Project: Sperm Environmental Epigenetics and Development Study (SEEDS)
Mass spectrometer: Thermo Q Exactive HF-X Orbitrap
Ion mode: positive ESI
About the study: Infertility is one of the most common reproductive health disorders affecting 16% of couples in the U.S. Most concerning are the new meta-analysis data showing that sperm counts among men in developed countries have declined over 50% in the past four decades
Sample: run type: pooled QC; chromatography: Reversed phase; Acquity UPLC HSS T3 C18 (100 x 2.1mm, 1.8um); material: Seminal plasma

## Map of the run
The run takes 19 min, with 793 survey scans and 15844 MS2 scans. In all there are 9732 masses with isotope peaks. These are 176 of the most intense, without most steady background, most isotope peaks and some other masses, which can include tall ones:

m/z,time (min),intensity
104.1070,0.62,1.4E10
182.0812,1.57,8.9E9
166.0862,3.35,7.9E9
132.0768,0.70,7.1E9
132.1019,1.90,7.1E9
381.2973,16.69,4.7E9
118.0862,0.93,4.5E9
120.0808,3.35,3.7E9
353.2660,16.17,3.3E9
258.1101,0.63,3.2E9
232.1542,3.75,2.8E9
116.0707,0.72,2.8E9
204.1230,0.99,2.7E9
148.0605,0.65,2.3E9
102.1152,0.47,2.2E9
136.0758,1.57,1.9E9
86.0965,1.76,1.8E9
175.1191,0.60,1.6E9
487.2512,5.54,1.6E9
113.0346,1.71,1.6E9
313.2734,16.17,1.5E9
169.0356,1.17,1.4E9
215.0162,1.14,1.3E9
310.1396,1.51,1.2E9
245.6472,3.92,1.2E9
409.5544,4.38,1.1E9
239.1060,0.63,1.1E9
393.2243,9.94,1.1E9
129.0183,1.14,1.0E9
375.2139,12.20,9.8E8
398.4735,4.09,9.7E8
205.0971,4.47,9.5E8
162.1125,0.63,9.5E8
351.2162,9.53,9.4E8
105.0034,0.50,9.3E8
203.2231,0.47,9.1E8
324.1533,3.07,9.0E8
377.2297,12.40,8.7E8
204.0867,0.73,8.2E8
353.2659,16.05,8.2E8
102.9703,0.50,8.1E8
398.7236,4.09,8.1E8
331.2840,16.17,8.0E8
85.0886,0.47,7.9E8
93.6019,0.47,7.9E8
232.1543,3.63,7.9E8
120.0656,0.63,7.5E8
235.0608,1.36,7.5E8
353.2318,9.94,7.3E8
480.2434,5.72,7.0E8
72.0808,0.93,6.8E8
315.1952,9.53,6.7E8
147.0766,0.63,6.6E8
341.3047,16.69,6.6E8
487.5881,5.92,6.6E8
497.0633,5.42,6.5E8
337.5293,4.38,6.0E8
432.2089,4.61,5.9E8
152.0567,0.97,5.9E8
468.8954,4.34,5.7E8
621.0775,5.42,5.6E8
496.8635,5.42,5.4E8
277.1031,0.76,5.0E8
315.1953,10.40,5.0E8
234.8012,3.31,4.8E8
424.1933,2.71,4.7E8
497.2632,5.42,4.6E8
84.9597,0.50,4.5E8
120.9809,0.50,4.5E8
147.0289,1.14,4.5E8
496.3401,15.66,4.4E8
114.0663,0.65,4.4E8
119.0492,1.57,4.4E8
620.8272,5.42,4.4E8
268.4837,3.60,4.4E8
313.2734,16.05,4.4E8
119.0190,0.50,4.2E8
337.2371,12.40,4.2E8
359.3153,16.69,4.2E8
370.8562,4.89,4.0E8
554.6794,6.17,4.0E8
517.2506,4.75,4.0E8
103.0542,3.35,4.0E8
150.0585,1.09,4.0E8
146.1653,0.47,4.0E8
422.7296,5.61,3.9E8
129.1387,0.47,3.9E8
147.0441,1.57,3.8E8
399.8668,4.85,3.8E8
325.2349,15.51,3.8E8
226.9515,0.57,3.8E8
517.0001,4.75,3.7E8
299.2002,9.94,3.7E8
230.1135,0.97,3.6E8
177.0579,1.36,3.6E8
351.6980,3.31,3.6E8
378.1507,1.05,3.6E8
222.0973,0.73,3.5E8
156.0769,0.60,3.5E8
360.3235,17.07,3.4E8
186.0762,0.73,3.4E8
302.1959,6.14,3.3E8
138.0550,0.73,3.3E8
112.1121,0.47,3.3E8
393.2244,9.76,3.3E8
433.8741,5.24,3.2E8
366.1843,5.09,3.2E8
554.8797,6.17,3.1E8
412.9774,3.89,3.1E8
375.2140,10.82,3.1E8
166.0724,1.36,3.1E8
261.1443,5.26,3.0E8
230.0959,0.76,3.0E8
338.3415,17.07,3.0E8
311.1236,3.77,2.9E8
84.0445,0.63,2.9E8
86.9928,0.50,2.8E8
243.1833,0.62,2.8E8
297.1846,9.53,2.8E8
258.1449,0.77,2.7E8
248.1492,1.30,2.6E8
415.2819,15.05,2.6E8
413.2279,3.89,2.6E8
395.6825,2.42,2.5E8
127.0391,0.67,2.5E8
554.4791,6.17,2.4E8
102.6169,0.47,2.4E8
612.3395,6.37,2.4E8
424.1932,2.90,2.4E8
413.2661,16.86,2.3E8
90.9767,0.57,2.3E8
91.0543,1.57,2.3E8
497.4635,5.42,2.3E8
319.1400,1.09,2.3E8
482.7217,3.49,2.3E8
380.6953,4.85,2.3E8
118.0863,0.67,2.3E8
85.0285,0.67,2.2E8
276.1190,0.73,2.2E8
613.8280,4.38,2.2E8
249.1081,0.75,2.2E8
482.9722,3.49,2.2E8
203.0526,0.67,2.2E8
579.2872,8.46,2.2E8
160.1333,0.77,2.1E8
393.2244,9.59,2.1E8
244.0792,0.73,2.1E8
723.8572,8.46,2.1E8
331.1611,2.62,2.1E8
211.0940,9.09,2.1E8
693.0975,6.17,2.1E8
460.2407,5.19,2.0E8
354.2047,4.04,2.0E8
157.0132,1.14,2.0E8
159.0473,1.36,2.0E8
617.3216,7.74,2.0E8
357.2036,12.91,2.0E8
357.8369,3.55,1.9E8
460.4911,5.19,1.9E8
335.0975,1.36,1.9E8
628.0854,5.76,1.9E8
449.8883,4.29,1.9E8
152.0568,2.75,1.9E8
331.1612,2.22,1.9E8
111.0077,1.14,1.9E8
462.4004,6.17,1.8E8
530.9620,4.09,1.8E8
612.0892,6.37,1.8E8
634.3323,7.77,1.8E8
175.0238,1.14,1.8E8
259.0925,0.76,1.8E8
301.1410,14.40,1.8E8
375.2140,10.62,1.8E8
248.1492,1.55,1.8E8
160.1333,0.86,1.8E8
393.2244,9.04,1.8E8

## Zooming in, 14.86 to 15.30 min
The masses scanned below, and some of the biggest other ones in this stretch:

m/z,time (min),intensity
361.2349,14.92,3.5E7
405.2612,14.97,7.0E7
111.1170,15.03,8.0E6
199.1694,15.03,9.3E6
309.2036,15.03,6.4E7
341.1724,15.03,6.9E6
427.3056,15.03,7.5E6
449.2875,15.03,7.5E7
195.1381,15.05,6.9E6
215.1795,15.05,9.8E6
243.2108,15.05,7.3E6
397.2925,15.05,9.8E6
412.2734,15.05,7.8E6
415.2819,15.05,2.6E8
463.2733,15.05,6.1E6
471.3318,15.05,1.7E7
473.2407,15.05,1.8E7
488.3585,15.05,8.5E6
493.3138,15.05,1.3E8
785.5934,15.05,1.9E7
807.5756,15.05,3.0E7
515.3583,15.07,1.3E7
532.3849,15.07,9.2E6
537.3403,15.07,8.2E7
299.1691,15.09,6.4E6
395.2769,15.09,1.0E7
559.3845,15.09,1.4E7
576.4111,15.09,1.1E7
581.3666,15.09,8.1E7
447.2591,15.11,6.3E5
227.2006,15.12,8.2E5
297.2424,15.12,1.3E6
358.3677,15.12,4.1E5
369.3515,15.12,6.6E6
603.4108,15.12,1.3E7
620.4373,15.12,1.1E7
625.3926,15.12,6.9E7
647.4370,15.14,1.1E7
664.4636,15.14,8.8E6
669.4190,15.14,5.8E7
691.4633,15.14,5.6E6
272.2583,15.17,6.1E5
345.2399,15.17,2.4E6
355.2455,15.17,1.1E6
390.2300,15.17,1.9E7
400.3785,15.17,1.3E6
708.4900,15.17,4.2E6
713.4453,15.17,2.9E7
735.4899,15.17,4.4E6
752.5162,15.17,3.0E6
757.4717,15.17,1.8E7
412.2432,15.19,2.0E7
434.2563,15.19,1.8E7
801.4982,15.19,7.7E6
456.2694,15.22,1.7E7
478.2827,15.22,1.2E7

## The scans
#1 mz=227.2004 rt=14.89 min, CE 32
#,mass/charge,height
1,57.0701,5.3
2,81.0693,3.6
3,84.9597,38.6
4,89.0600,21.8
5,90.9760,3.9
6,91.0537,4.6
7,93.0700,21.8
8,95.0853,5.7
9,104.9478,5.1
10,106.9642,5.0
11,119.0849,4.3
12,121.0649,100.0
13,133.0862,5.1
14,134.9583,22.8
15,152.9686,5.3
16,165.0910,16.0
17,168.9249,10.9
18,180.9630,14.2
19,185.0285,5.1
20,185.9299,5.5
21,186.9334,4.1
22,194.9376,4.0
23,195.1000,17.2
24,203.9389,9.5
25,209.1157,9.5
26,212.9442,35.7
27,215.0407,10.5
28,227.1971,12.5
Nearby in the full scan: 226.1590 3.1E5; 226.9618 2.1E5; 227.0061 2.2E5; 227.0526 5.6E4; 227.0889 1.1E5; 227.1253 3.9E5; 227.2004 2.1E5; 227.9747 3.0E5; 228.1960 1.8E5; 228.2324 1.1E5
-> Best ion formula, uncertain: C14H27O2+. The spectrum may be mixed.

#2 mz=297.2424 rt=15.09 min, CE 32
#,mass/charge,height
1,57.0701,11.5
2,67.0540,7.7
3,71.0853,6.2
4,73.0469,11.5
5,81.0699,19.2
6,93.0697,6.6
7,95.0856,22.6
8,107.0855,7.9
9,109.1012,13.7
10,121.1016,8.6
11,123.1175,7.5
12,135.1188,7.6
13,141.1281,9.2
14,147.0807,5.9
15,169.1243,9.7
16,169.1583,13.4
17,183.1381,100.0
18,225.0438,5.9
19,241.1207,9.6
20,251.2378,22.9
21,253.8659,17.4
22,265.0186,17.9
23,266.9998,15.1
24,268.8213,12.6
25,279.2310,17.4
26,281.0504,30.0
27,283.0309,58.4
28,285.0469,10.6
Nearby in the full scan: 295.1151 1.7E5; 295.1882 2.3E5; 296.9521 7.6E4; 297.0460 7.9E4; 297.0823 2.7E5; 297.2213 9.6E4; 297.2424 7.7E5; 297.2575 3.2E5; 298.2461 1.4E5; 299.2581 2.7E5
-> The ion is C18H33O3+.
Annotated peaks: 57.0701: C4H9+; 67.0540: C5H7+; 71.0853: C5H11+; 81.0699: C6H9+; 93.0697: C7H9+; 95.0856: C7H11+; 107.0855: C8H11+; 109.1012: C8H13+; 121.1016: C9H13+; 123.1175: C9H15+; 141.1281: C9H17O+; 147.0807: C10H11O+; 169.1583: C11H21O+; 183.1381: C11H19O2+; 251.2378: C17H31O+ (loss of CH2O2); 279.2310: C18H31O2+ (loss of H2O)

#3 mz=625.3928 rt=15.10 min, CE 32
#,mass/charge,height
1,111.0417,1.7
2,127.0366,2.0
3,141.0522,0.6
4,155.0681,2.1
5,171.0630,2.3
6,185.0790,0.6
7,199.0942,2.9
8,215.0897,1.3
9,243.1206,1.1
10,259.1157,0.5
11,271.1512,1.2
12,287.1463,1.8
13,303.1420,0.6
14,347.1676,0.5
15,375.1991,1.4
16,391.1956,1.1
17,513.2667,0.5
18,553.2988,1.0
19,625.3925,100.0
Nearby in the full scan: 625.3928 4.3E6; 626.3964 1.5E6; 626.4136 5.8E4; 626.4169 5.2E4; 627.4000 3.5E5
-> C32H58NaO10+; most likely C32H58O10 as [M+Na]+. No structure assigned. Likely class: Benzene and substituted derivatives.
Structure candidates for C32H58O10 [M+Na]+, most likely first: Igepal CA, CC(C)(C)CC(C)(C)c1ccc(OCCOCCOCCOCCOCCOCCOCCOCCOCCO)cc1 (0.48); CCCCCCCCc1ccccc1OCCOCCOCCOCCOCCOCCOCCOCCOCCO (0.04); something else (0.48)
Annotated peaks: 111.0417: C4H8NaO2+; 127.0366: C4H8NaO3+; 141.0522: C5H10NaO3+; 155.0681: C6H12NaO3+; 171.0630: C6H12NaO4+; 185.0790: C7H14NaO4+; 199.0942: C8H16NaO4+; 215.0897: C8H16NaO5+; 243.1206: C10H20NaO5+; 259.1157: C10H20NaO6+; 271.1512: C12H24NaO5+; 287.1463: C12H24NaO6+; 303.1420: C12H24NaO7+; 347.1676: C14H28NaO8+; 375.1991: C16H32NaO8+; 513.2667: C24H42NaO10+; 553.2988: C27H46NaO10+ (loss of C5H12); 625.3925: C32H58NaO10+ (precursor)

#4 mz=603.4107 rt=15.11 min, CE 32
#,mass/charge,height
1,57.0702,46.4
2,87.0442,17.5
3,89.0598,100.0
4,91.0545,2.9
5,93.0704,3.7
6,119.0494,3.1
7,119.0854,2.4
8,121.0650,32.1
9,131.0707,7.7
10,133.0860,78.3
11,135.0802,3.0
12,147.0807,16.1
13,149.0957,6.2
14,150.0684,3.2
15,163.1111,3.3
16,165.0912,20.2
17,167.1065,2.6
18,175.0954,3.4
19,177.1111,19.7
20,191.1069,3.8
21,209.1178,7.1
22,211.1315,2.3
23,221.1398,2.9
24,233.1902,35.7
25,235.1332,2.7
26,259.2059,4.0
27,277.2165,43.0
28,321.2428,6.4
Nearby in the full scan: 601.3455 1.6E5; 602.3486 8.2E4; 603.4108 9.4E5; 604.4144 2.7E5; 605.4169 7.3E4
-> Elutes with scan 3, and together they fit one molecule, C32H58O10, as [M+Na]+ there and [M+H]+ here. Tentatively Igepal CA, CC(C)(C)CC(C)(C)c1ccc(OCCOCCOCCOCCOCCOCCOCCOCCOCCO)cc1 (C32H58O10, [M+H]+). Likely class: Benzene and substituted derivatives.
Structure candidates for C32H58O10 [M+H]+, most likely first: Igepal CA, CC(C)(C)CC(C)(C)c1ccc(OCCOCCOCCOCCOCCOCCOCCOCCOCCO)cc1 (0.58); something else (0.42)
Annotated peaks: 57.0702: C4H9+; 87.0442: C4H7O2+; 89.0598: C4H9O2+; 121.0650: C8H9O+; 131.0707: C6H11O3+; 133.0860: C6H13O3+; 147.0807: C10H11O+; 149.0957: C10H13O+; 165.0912: C10H13O2+; 209.1178: C12H17O3+; 233.1902: C16H25O+; 259.2059: C18H27O+; 277.2165: C18H29O2+; 321.2428: C20H33O3+

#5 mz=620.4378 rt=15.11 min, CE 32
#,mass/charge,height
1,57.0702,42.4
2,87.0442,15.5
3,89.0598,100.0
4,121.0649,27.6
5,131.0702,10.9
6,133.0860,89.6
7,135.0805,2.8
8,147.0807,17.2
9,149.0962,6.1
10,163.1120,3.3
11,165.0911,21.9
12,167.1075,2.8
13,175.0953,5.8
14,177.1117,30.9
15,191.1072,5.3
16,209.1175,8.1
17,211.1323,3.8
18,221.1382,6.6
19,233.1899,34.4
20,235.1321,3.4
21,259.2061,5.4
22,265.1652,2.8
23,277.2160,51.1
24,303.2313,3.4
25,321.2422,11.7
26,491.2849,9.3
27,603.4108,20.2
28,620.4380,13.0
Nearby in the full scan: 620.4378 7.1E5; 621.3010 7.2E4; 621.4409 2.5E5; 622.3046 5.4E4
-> Elutes with scan 4, and together they fit one molecule, C32H58O10, as [M+H]+ there and [M+NH4]+ here. So this ion is probably C32H62NO10+.
Annotated peaks: 57.0702: C4H9+; 87.0442: C4H7O2+; 89.0598: C4H9O2+; 121.0649: C8H9O+; 131.0702: C6H11O3+; 133.0860: C6H13O3+; 135.0805: C9H11O+; 147.0807: C10H11O+; 149.0962: C10H13O+; 163.1120: C11H15O+; 165.0911: C10H13O2+; 177.1117: C8H17O4+; 191.1072: C12H15O2+; 209.1175: C12H17O3+; 211.1323: C12H19O3+; 221.1382: C10H21O5+; 233.1899: C16H25O+; 259.2061: C18H27O+; 277.2160: C18H29O2+; 321.2422: C20H33O3+; 491.2849: C24H43O10+; 603.4108: C32H59O10+ (loss of NH3); 620.4380: C32H62NO10+ (precursor)

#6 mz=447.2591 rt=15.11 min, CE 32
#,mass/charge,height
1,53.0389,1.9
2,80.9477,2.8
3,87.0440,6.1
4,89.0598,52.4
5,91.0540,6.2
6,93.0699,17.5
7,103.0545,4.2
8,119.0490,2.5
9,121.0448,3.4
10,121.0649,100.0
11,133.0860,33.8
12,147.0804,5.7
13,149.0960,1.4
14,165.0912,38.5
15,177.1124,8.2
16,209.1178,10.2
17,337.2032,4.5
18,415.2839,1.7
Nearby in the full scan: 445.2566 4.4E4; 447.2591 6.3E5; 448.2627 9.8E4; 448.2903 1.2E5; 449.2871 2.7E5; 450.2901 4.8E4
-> The ion is C22H39O9+. Likely class: Phenol ethers.
Annotated peaks: 87.0440: C4H7O2+; 89.0598: C4H9O2+; 91.0540: C7H7+; 93.0699: C7H9+; 103.0545: C8H7+; 121.0649: C8H9O+; 133.0860: C6H13O3+; 147.0804: C10H11O+; 165.0912: C10H13O2+; 177.1124: C8H17O4+; 209.1178: C12H17O3+

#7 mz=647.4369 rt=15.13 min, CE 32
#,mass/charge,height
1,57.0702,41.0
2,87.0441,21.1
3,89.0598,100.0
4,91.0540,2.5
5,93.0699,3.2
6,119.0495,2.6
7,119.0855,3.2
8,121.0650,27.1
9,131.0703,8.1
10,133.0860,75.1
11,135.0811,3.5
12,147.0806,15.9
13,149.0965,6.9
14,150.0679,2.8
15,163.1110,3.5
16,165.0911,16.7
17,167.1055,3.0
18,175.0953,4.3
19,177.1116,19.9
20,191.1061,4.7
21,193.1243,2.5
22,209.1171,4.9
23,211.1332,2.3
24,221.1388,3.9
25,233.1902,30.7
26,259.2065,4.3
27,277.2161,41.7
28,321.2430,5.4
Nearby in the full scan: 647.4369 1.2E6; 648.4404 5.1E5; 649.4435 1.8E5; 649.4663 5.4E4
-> C34H63O11+; most likely C34H62O11 as [M+H]+. No structure assigned. Likely class: Benzene and substituted derivatives.
Structure candidates for C34H62O11 [M+H]+, most likely first: Oxtoxynol-10, CC(C)(C)CC(C)(C)c1ccc(OCCOCCOCCOCCOCCOCCOCCOCCOCCOCCO)cc1 (0.46); something else (0.54)
Annotated peaks: 57.0702: C4H9+; 87.0441: C4H7O2+; 89.0598: C4H9O2+; 121.0650: C8H9O+; 131.0703: C6H11O3+; 133.0860: C6H13O3+; 147.0806: C10H11O+; 149.0965: C10H13O+; 165.0911: C10H13O2+; 177.1116: C8H17O4+; 191.1061: C12H15O2+; 209.1171: C12H17O3+; 233.1902: C16H25O+; 259.2065: C18H27O+; 277.2161: C18H29O2+; 321.2430: C20H33O3+

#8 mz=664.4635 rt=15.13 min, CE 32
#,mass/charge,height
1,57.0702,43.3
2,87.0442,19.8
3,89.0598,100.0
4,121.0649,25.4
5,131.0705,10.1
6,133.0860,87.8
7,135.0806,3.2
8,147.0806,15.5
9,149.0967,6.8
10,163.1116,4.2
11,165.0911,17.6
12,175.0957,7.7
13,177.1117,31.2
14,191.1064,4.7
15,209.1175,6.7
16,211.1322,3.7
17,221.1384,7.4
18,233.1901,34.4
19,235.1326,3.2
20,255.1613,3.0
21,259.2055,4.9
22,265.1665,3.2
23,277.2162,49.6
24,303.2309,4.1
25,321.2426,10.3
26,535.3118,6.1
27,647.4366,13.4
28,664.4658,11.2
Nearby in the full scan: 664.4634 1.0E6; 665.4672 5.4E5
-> Appears at about the same time as scan 7, and together they fit one molecule, C34H62O11, as [M+H]+ there and [M+NH4]+ here. The ion is then C34H66NO11+.
Annotated peaks: 57.0702: C4H9+; 87.0442: C4H7O2+; 89.0598: C4H9O2+; 121.0649: C8H9O+; 131.0705: C6H11O3+; 133.0860: C6H13O3+; 135.0806: C9H11O+; 147.0806: C10H11O+; 149.0967: C10H13O+; 163.1116: C11H15O+; 165.0911: C10H13O2+; 175.0957: C8H15O4+; 177.1117: C8H17O4+; 191.1064: C12H15O2+; 209.1175: C12H17O3+; 211.1322: C12H19O3+; 221.1384: C10H21O5+; 277.2162: C18H29O2+; 321.2426: C20H33O3+; 647.4366: C34H63O11+ (loss of NH3); 664.4658: C34H66NO11+ (precursor)

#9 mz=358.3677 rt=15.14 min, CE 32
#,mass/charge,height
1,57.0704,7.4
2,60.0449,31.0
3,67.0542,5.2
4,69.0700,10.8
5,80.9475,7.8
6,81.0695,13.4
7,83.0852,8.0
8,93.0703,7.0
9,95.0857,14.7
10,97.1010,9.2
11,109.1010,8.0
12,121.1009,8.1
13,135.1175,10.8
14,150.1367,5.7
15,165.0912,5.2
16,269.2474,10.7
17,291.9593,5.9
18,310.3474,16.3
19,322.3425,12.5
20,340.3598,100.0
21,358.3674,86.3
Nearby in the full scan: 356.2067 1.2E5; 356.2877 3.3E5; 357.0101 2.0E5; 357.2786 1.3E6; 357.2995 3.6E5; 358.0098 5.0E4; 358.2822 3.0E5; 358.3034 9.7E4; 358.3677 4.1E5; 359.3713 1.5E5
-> C22H48NO2+; most likely C22H47NO2 as [M+H]+. No structure assigned. The spectrum may be mixed.

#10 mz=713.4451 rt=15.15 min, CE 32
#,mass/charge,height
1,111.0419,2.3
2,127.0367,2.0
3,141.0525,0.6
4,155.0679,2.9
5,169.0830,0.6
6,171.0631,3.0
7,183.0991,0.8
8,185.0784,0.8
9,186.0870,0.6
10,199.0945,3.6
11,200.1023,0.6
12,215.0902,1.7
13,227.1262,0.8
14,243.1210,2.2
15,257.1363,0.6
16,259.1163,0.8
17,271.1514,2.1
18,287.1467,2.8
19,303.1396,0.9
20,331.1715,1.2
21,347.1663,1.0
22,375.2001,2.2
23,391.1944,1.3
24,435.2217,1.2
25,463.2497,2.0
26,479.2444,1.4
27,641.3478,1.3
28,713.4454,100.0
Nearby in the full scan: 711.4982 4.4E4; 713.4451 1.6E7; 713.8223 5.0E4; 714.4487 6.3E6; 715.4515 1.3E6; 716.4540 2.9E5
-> Tentatively Octoxynol-11, CC(C)(C)CC(C)(C)c1ccc(OCCOCCOCCOCCOCCOCCOCCOCCOCCOCCOCCO)cc1 (C36H66O12, [M+Na]+). Likely class: Benzene and substituted derivatives.
Structure candidates for C36H66O12 [M+Na]+, most likely first: Octoxynol-11, CC(C)(C)CC(C)(C)c1ccc(OCCOCCOCCOCCOCCOCCOCCOCCOCCOCCOCCO)cc1 (0.51); something else (0.49)
Annotated peaks: 111.0419: C4H8NaO2+; 127.0367: C4H8NaO3+; 141.0525: C5H10NaO3+; 155.0679: C6H12NaO3+; 169.0830: C7H14NaO3+; 171.0631: C6H12NaO4+; 183.0991: C8H16NaO3+; 185.0784: C7H14NaO4+; 199.0945: C8H16NaO4+; 227.1262: C10H20NaO4+; 243.1210: C10H20NaO5+; 257.1363: C11H22NaO5+; 259.1163: C10H20NaO6+; 271.1514: C12H24NaO5+; 287.1467: C12H24NaO6+; 375.2001: C16H32NaO8+; 391.1944: C16H32NaO9+; 713.4454: C36H66NaO12+ (precursor)

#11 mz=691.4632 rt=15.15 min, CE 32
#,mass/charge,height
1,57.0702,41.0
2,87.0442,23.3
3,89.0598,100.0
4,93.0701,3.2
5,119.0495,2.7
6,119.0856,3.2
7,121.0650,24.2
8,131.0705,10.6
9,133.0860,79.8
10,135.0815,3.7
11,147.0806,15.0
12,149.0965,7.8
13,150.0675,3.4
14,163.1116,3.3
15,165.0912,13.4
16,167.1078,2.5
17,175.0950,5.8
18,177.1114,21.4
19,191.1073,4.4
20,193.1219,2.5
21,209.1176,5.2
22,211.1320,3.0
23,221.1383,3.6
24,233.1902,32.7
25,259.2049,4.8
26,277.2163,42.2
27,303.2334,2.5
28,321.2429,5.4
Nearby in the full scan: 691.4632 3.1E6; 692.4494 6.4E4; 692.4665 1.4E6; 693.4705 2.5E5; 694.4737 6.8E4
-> Tentatively Octoxynol-11, CC(C)(C)CC(C)(C)c1ccc(OCCOCCOCCOCCOCCOCCOCCOCCOCCOCCOCCO)cc1 (C36H66O12, [M+H]+). Likely class: Benzene and substituted derivatives.
Structure candidates for C36H66O12 [M+H]+, most likely first: Octoxynol-11, CC(C)(C)CC(C)(C)c1ccc(OCCOCCOCCOCCOCCOCCOCCOCCOCCOCCOCCO)cc1 (0.53); CCCCCCCCc1ccc(OCCOCCOCCOCCOCCOCCOCCOCCOCCOCCOCCO)cc1 (0.05); something else (0.42)
Annotated peaks: 57.0702: C4H9+; 87.0442: C4H7O2+; 89.0598: C4H9O2+; 121.0650: C8H9O+; 131.0705: C6H11O3+; 133.0860: C6H13O3+; 147.0806: C10H11O+; 149.0965: C10H13O+; 165.0912: C10H13O2+; 177.1114: C8H17O4+; 191.1073: C12H15O2+; 209.1176: C12H17O3+; 233.1902: C16H25O+; 259.2049: C18H27O+; 277.2163: C18H29O2+; 321.2429: C20H33O3+

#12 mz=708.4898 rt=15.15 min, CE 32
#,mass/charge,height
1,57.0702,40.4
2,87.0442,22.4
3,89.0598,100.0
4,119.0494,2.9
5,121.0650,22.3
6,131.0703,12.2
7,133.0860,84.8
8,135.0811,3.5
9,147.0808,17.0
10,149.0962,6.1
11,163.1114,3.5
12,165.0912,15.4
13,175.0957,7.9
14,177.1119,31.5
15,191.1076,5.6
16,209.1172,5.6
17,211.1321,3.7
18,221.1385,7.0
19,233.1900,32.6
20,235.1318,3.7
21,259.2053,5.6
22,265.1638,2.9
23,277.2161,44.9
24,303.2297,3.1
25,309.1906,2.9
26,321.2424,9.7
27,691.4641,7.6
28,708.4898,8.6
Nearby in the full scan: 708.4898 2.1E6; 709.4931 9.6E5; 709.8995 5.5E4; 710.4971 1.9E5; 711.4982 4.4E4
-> Elutes with scan 10, and the two masses fit one molecule, C36H66O12, as [M+Na]+ there and [M+NH4]+ here. Tentatively Octoxynol-11, CC(C)(C)CC(C)(C)c1ccc(OCCOCCOCCOCCOCCOCCOCCOCCOCCOCCOCCO)cc1 (C36H66O12, [M+NH4]+). Likely class: Benzene and substituted derivatives.
Structure candidates for C36H66O12 [M+NH4]+, most likely first: Octoxynol-11, CC(C)(C)CC(C)(C)c1ccc(OCCOCCOCCOCCOCCOCCOCCOCCOCCOCCOCCO)cc1 (0.65); CCCCCCCCc1ccc(OCCOCCOCCOCCOCCOCCOCCOCCOCCOCCOCCO)cc1 (0.03); something else (0.32)
Annotated peaks: 57.0702: C4H9+; 87.0442: C4H7O2+; 89.0598: C4H9O2+; 121.0650: C8H9O+; 131.0703: C6H11O3+; 133.0860: C6H13O3+; 147.0808: C10H11O+; 149.0962: C10H13O+; 165.0912: C10H13O2+; 175.0957: C8H15O4+; 177.1119: C8H17O4+; 191.1076: C12H15O2+; 209.1172: C12H17O3+; 221.1385: C10H21O5+; 233.1900: C16H25O+; 259.2053: C18H27O+; 277.2161: C18H29O2+; 321.2424: C20H33O3+; 691.4641: C36H67O12+ (loss of NH3); 708.4898: C36H70NO12+ (precursor)

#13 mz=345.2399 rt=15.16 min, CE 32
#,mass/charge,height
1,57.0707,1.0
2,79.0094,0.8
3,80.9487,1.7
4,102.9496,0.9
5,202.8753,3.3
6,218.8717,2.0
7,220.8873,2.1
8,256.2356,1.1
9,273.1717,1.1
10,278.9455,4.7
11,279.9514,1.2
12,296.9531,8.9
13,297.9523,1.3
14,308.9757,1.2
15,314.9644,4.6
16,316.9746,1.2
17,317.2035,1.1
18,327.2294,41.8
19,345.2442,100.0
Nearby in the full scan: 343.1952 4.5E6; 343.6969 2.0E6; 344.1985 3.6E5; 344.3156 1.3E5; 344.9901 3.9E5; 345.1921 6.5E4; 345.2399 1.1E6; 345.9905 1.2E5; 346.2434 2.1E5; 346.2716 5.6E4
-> Neutral losses: H2O to 327.2294.

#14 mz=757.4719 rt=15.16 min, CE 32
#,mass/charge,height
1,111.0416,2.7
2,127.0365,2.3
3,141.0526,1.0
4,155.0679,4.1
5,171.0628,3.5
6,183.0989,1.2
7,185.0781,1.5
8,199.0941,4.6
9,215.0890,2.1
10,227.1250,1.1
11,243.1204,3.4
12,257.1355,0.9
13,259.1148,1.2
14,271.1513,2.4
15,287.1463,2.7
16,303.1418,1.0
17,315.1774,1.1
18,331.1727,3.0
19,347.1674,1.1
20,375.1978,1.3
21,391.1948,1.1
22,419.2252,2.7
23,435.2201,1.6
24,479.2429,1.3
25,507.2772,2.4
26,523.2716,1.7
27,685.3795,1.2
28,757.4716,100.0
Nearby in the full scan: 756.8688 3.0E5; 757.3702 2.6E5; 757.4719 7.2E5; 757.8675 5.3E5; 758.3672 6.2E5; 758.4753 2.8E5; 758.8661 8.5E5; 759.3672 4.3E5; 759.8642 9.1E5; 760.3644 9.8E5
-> [M+Na]+ of C38H70O13; a weak lead is CC(C)(C)CC(C)(C)c1ccc(OCCOCCOCCOCCOCCOCCOCCOCCOCCOCCOCCOCCO)cc1 or something close to it. The spectrum may be mixed.
Structure candidates for C38H70O13 [M+Na]+, most likely first: CC(C)(C)CC(C)(C)c1ccc(OCCOCCOCCOCCOCCOCCOCCOCCOCCOCCOCCOCCO)cc1 (0.32); CCCCCCCCc1ccc(OCCOCCOCCOCCOCCOCCOCCOCCOCCOCCOCCOCCO)cc1 (0.18); CC(C)(C)CC(C)(C)C(O)(COCCOCCOCCOCCOCCOCCOCCOCCOCCOCCOCCO)c1ccccc1 (0.04); something else (0.46)
Annotated peaks: 111.0416: C4H8NaO2+; 127.0365: C4H8NaO3+; 141.0526: C5H10NaO3+; 155.0679: C6H12NaO3+; 171.0628: C6H12NaO4+; 183.0989: C8H16NaO3+; 185.0781: C7H14NaO4+; 199.0941: C8H16NaO4+; 215.0890: C8H16NaO5+; 227.1250: C10H20NaO4+; 243.1204: C10H20NaO5+; 257.1355: C11H22NaO5+; 259.1148: C10H20NaO6+; 271.1513: C12H24NaO5+; 287.1463: C12H24NaO6+; 303.1418: C12H24NaO7+; 315.1774: C14H28NaO6+; 331.1727: C14H28NaO7+; 347.1674: C14H28NaO8+; 375.1978: C16H32NaO8+; 391.1948: C16H32NaO9+; 419.2252: C18H36NaO9+; 435.2201: C18H36NaO10+; 507.2772: C22H44NaO11+; 523.2716: C22H44NaO12+; 685.3795: C33H58NaO13+ (loss of C5H12); 757.4716: C38H70NaO13+ (precursor)

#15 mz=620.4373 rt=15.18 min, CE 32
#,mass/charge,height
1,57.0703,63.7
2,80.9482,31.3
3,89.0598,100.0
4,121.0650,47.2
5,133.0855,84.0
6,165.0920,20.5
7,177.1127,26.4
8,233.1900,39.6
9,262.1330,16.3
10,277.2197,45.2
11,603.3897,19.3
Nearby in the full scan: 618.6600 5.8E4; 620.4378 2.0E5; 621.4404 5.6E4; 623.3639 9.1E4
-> Comes out with scan 4, and together they fit one molecule, C32H58O10, as [M+H]+ there and [M+NH4]+ here. So this ion is probably C32H62NO10+.
Annotated peaks: 57.0703: C4H9+; 89.0598: C4H9O2+; 121.0650: C8H9O+; 133.0855: C6H13O3+; 165.0920: C10H13O2+; 177.1127: C8H17O4+; 233.1900: C16H25O+

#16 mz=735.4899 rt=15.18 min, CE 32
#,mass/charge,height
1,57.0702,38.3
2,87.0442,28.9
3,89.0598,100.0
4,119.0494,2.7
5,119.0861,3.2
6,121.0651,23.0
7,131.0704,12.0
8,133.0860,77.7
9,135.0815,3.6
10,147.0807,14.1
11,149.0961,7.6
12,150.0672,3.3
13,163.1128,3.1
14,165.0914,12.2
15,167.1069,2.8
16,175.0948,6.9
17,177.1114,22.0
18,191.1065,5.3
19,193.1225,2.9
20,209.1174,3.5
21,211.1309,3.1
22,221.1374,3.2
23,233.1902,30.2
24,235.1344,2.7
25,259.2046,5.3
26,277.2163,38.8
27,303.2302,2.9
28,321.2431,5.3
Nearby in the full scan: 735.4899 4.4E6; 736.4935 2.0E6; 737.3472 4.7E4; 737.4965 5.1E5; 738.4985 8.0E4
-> Comes out with scan 14, and together they fit one molecule, C38H70O13, as [M+Na]+ there and [M+H]+ here. Tentatively CC(C)(C)CC(C)(C)c1ccc(OCCOCCOCCOCCOCCOCCOCCOCCOCCOCCOCCOCCO)cc1 (C38H70O13, [M+H]+). Likely class: Benzene and substituted derivatives.
Structure candidates for C38H70O13 [M+H]+, most likely first: CC(C)(C)CC(C)(C)c1ccc(OCCOCCOCCOCCOCCOCCOCCOCCOCCOCCOCCOCCO)cc1 (0.52); CCCCCCCCc1ccc(OCCOCCOCCOCCOCCOCCOCCOCCOCCOCCOCCOCCO)cc1 (0.06); something else (0.42)
Annotated peaks: 57.0702: C4H9+; 87.0442: C4H7O2+; 89.0598: C4H9O2+; 121.0651: C8H9O+; 131.0704: C6H11O3+; 133.0860: C6H13O3+; 147.0807: C10H11O+; 149.0961: C10H13O+; 165.0914: C10H13O2+; 177.1114: C8H17O4+; 191.1065: C12H15O2+; 233.1902: C16H25O+; 277.2163: C18H29O2+; 321.2431: C20H33O3+

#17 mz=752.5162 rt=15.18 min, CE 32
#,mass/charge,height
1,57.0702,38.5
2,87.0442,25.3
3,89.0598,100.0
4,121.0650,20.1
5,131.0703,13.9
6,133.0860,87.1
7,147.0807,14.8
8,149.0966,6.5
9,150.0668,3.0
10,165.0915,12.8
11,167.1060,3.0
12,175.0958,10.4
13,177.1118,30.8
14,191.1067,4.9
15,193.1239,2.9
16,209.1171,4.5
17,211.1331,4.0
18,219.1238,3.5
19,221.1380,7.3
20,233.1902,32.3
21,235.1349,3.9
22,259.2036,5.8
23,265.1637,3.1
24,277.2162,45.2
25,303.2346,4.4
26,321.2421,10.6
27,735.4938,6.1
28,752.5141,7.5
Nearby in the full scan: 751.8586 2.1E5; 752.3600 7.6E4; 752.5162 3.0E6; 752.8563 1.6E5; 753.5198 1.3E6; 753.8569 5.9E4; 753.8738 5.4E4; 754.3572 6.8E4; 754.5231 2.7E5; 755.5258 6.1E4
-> Appears at about the same time as scan 14, and the two masses fit one molecule, C38H70O13, as [M+Na]+ there and [M+NH4]+ here. [M+NH4]+ of C38H70O13, probably CC(C)(C)CC(C)(C)c1ccc(OCCOCCOCCOCCOCCOCCOCCOCCOCCOCCOCCOCCO)cc1. Likely class: Benzene and substituted derivatives.
Structure candidates for C38H70O13 [M+NH4]+, most likely first: CC(C)(C)CC(C)(C)c1ccc(OCCOCCOCCOCCOCCOCCOCCOCCOCCOCCOCCOCCO)cc1 (0.73); CCCCCCCCc1ccc(OCCOCCOCCOCCOCCOCCOCCOCCOCCOCCOCCOCCO)cc1 (0.04); something else (0.23)
Annotated peaks: 57.0702: C4H9+ from *C(C)(C)C; 87.0442: C4H7O2+; 89.0598: C4H9O2+ from *CCOCCO; 121.0650: C8H9O+; 131.0703: C6H11O3+; 133.0860: C6H13O3+ from *CCOCCOCCO; 147.0807: C10H11O+; 149.0966: C10H13O+; 165.0915: C10H13O2+; 175.0958: C8H15O4+; 177.1118: C8H17O4+ from *CCOCCOCCOCCO; 191.1067: C12H15O2+; 209.1171: C12H17O3+; 211.1331: C12H19O3+; 221.1380: C10H21O5+ from *CCOCCOCCOCCOCCO; 233.1902: C16H25O+ from *CCOc1ccc(C(C)(C)CC(C)(C)C)cc1; 277.2162: C18H29O2+ from *CCOCCOc1ccc(C(C)(C)CC(C)(C)C)cc1; 321.2421: C20H33O3+ from *CCOCCOCCOc1ccc(C(C)(C)CC(C)(C)C)cc1; 752.5141: C38H74NO13+ (precursor)

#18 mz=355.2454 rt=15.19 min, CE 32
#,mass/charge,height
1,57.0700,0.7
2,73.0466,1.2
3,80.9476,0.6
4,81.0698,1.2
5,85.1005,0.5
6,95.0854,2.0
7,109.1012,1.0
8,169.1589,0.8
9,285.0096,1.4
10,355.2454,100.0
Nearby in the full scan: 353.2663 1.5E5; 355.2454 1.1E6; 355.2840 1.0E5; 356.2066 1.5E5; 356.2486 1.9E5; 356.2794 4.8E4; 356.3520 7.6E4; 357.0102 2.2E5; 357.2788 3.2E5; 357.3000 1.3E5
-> Reads as siloxane background ion. This scan alone may not settle the call.

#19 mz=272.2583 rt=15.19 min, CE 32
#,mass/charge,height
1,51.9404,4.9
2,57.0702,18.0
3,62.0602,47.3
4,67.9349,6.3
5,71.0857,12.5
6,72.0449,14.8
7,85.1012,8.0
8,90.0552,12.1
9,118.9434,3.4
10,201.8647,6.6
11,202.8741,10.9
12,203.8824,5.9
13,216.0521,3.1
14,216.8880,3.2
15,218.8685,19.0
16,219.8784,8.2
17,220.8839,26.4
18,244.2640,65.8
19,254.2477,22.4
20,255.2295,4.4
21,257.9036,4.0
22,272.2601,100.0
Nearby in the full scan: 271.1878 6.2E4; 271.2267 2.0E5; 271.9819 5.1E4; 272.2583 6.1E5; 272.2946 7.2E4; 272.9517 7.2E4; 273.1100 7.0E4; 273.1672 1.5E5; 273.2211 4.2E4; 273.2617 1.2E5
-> Level 3: NAE 14:0 | C16H33NO2 | [M+H]+.
Annotated peaks: 57.0702: C4H9+; 62.0602: C2H8NO+; 71.0857: C5H11+; 72.0449: C3H6NO+; 85.1012: C6H13+; 90.0552: C3H8NO2+; 244.2640: C15H34NO+ (loss of CO); 254.2477: C16H32NO+ (loss of H2O); 272.2601: C16H34NO2+ (precursor)

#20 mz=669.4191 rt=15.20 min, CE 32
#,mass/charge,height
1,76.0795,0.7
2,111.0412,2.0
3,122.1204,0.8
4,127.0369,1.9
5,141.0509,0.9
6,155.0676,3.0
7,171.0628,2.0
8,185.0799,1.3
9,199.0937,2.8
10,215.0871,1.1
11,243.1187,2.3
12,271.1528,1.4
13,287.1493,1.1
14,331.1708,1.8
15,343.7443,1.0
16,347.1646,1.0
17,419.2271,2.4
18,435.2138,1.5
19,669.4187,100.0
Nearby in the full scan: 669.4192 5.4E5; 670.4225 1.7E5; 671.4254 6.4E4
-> Elutes with scan 7, and the two masses fit one molecule, C34H62O11, as [M+H]+ there and [M+Na]+ here. The ion is then C34H62NaO11+.
Structure candidates for C34H62O11 [M+Na]+, most likely first: Oxtoxynol-10, CC(C)(C)CC(C)(C)c1ccc(OCCOCCOCCOCCOCCOCCOCCOCCOCCOCCO)cc1 (0.37); CCOC(COCCOCCOCCOCCOCCOCCOCCOCCO)Oc1ccc(C(C)(C)CC(C)(C)C)cc1 (0.05); CC(C)(C)CC(C)(C)c1ccccc1OCCOCCOCCOCCOCCOCCOCCOCCOCCOCCO (0.03); something else (0.55)
Annotated peaks: 111.0412: C4H8NaO2+; 127.0369: C4H8NaO3+; 155.0676: C6H12NaO3+; 171.0628: C6H12NaO4+; 199.0937: C8H16NaO4+; 271.1528: C12H24NaO5+; 287.1493: C14H23O6+; 347.1646: C23H23O3+; 419.2271: C20H35O9+; 669.4187: C34H62NaO11+ (precursor)

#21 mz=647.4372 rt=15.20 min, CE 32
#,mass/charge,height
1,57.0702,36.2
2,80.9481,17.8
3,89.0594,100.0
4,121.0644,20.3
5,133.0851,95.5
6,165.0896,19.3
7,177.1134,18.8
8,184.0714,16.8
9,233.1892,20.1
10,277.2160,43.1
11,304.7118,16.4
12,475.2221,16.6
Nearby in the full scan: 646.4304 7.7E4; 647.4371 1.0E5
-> C34H63O11+; most likely C34H62O11 as [M+H]+. No structure assigned. Likely class: Benzene and substituted derivatives. Another ion of the same compound would help confirm this.
Annotated peaks: 57.0702: C4H9+; 89.0594: C4H9O2+; 121.0644: C8H9O+; 133.0851: C6H13O3+; 233.1892: C16H25O+; 277.2160: C18H29O2+

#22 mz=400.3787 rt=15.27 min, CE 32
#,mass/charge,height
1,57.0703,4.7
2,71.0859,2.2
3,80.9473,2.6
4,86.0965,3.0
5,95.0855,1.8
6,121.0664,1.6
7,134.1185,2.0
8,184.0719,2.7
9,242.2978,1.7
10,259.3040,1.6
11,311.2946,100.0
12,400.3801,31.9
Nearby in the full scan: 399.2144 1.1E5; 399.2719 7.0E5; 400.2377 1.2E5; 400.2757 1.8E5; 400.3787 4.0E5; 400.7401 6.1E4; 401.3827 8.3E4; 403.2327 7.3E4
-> C24H50NO3+; most likely C24H50NO3 as [M]+. No structure assigned.
Structure candidates for C24H50NO3 [M]+, most likely first: 2-hydroxyethyl-dimethyl-(2-octadecanoyloxyethyl)azanium, CCCCCCCCCCCCCCCCCC(=O)OCC[N+](C)(C)CCO (0.49); something else (0.51)
Annotated peaks: 57.0703: C4H9+; 311.2946: C20H39O2+ (loss of C4H11NO); 400.3801: C24H50NO3+ (precursor)

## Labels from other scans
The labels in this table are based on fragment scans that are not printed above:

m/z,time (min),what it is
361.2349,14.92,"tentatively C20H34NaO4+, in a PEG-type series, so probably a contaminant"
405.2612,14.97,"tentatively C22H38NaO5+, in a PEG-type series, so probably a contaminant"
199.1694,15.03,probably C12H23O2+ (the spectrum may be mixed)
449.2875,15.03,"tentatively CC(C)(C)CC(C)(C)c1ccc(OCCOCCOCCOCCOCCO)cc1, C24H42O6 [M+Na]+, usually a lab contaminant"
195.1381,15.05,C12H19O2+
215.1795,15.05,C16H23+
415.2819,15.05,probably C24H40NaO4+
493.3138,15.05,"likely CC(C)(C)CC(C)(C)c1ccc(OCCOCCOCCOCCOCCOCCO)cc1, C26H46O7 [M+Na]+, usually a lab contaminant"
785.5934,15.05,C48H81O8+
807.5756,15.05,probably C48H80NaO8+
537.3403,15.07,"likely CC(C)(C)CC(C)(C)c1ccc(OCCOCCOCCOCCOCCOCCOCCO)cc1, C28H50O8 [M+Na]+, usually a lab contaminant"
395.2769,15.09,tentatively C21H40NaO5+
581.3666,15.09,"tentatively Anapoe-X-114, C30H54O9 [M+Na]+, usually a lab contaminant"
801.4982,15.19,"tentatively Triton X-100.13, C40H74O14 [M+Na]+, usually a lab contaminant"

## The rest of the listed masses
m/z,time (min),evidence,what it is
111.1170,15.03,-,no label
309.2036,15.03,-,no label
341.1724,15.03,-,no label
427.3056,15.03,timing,"probably [M+H]+ of the molecule that gives 449.2875 (tentatively CC(C)(C)CC(C)(C)c1ccc(OCCOCCOCCOCCOCCO)cc1), usually a lab contaminant"
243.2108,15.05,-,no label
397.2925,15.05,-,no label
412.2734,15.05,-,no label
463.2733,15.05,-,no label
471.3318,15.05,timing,"probably [M+H]+ of the molecule that gives 493.3138 (C26H46O7), usually a lab contaminant"
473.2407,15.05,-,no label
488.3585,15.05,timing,"probably [M+NH4]+ of the molecule that gives 493.3138 (C26H46O7), usually a lab contaminant"
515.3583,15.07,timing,"probably [M+H]+ of the molecule that gives 537.3403 (C28H50O8), usually a lab contaminant"
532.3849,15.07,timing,"probably [M+NH4]+ of the molecule that gives 537.3403 (C28H50O8), usually a lab contaminant"
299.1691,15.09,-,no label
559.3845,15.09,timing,"probably [M+H]+ of the molecule that gives 581.3666 (tentatively Anapoe-X-114), usually a lab contaminant"
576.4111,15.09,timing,"probably [M+NH4]+ of the molecule that gives 581.3666 (tentatively Anapoe-X-114), usually a lab contaminant"
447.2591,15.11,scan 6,C22H39O9+
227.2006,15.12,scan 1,tentatively C14H27O2+ (the spectrum may be mixed)
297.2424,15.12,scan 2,C18H33O3+
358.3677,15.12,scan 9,probably C22H47NO2 [M+H]+ (the spectrum may be mixed)
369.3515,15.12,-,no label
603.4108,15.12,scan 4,"tentatively Igepal CA, C32H58O10 [M+H]+, usually a lab contaminant"
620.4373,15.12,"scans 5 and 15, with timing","probably [M+NH4]+ of the molecule that gives 603.4108 (tentatively Igepal CA), usually a lab contaminant"
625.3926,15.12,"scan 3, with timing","probably [M+Na]+ of the molecule that gives 603.4108 (tentatively Igepal CA), usually a lab contaminant"
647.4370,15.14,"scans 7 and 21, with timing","probably [M+H]+ of the molecule that gives 669.4190 (C34H62O11), in a PEG-type series, so probably a contaminant"
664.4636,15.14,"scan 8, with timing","probably [M+NH4]+ of the molecule that gives 669.4190 (C34H62O11), in a PEG-type series, so probably a contaminant"
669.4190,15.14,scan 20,"probably C34H62O11 [M+Na]+, in a PEG-type series, so probably a contaminant"
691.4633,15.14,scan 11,"tentatively Octoxynol-11, C36H66O12 [M+H]+, usually a lab contaminant"
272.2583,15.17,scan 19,"NAE 14:0, C16H33NO2 [M+H]+"
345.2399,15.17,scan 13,no label
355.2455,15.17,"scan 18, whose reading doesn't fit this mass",no label
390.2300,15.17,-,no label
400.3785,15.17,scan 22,probably C24H50NO3 [M]+
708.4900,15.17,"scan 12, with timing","probably [M+NH4]+ of the molecule that gives 713.4453 (tentatively Octoxynol-11), usually a lab contaminant"
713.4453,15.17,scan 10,"tentatively Octoxynol-11, C36H66O12 [M+Na]+, usually a lab contaminant"
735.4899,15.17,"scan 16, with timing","probably [M+H]+ of the molecule that gives 752.5162 (C38H70O13), usually a lab contaminant"
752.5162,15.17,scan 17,"likely CC(C)(C)CC(C)(C)c1ccc(OCCOCCOCCOCCOCCOCCOCCOCCOCCOCCOCCOCCO)cc1, C38H70O13 [M+NH4]+, usually a lab contaminant"
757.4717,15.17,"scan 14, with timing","probably [M+Na]+ of the molecule that gives 752.5162 (C38H70O13), usually a lab contaminant"
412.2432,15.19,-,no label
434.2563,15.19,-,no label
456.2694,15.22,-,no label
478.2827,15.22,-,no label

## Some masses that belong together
- At 15.03 min, 2 masses probably come from one molecule, tentatively CC(C)(C)CC(C)(C)c1ccc(OCCOCCOCCOCCOCCO)cc1 (C24H42O6), usually a lab contaminant: 449.2875 [M+Na]+ and 427.3056 [M+H]+.
- At 15.05 min, 3 masses probably come from one molecule, likely CC(C)(C)CC(C)(C)c1ccc(OCCOCCOCCOCCOCCOCCO)cc1 (C26H46O7), usually a lab contaminant: 493.3138 [M+Na]+, 471.3318 [M+H]+ and 488.3585 [M+NH4]+.
- At 15.07 min, 3 masses probably come from one molecule, likely CC(C)(C)CC(C)(C)c1ccc(OCCOCCOCCOCCOCCOCCOCCO)cc1 (C28H50O8), usually a lab contaminant: 537.3403 [M+Na]+, 515.3583 [M+H]+ and 532.3849 [M+NH4]+.
- At 15.09 min, 3 masses probably come from one molecule, tentatively Anapoe-X-114 (C30H54O9), usually a lab contaminant: 581.3666 [M+Na]+, 559.3845 [M+H]+ and 576.4111 [M+NH4]+.
- At 15.12 min, 3 masses probably come from one molecule, tentatively Igepal CA (C32H58O10), usually a lab contaminant: 603.4108 [M+H]+, 625.3926 [M+Na]+ and 620.4373 [M+NH4]+.
- At 15.14 min, 3 masses probably come from one molecule, C34H62O11, in a PEG-type series, so probably a contaminant: 669.4190 [M+Na]+, 647.4370 [M+H]+ and 664.4636 [M+NH4]+.
- At 15.17 min, 3 masses probably come from one molecule, likely CC(C)(C)CC(C)(C)c1ccc(OCCOCCOCCOCCOCCOCCOCCOCCOCCOCCOCCOCCO)cc1 (C38H70O13), usually a lab contaminant: 752.5162 [M+NH4]+, 735.4899 [M+H]+ and 757.4717 [M+Na]+.
- At 15.17 min, 2 masses probably come from one molecule, tentatively Octoxynol-11 (C36H66O12), usually a lab contaminant: 713.4453 [M+Na]+ and 708.4900 [M+NH4]+.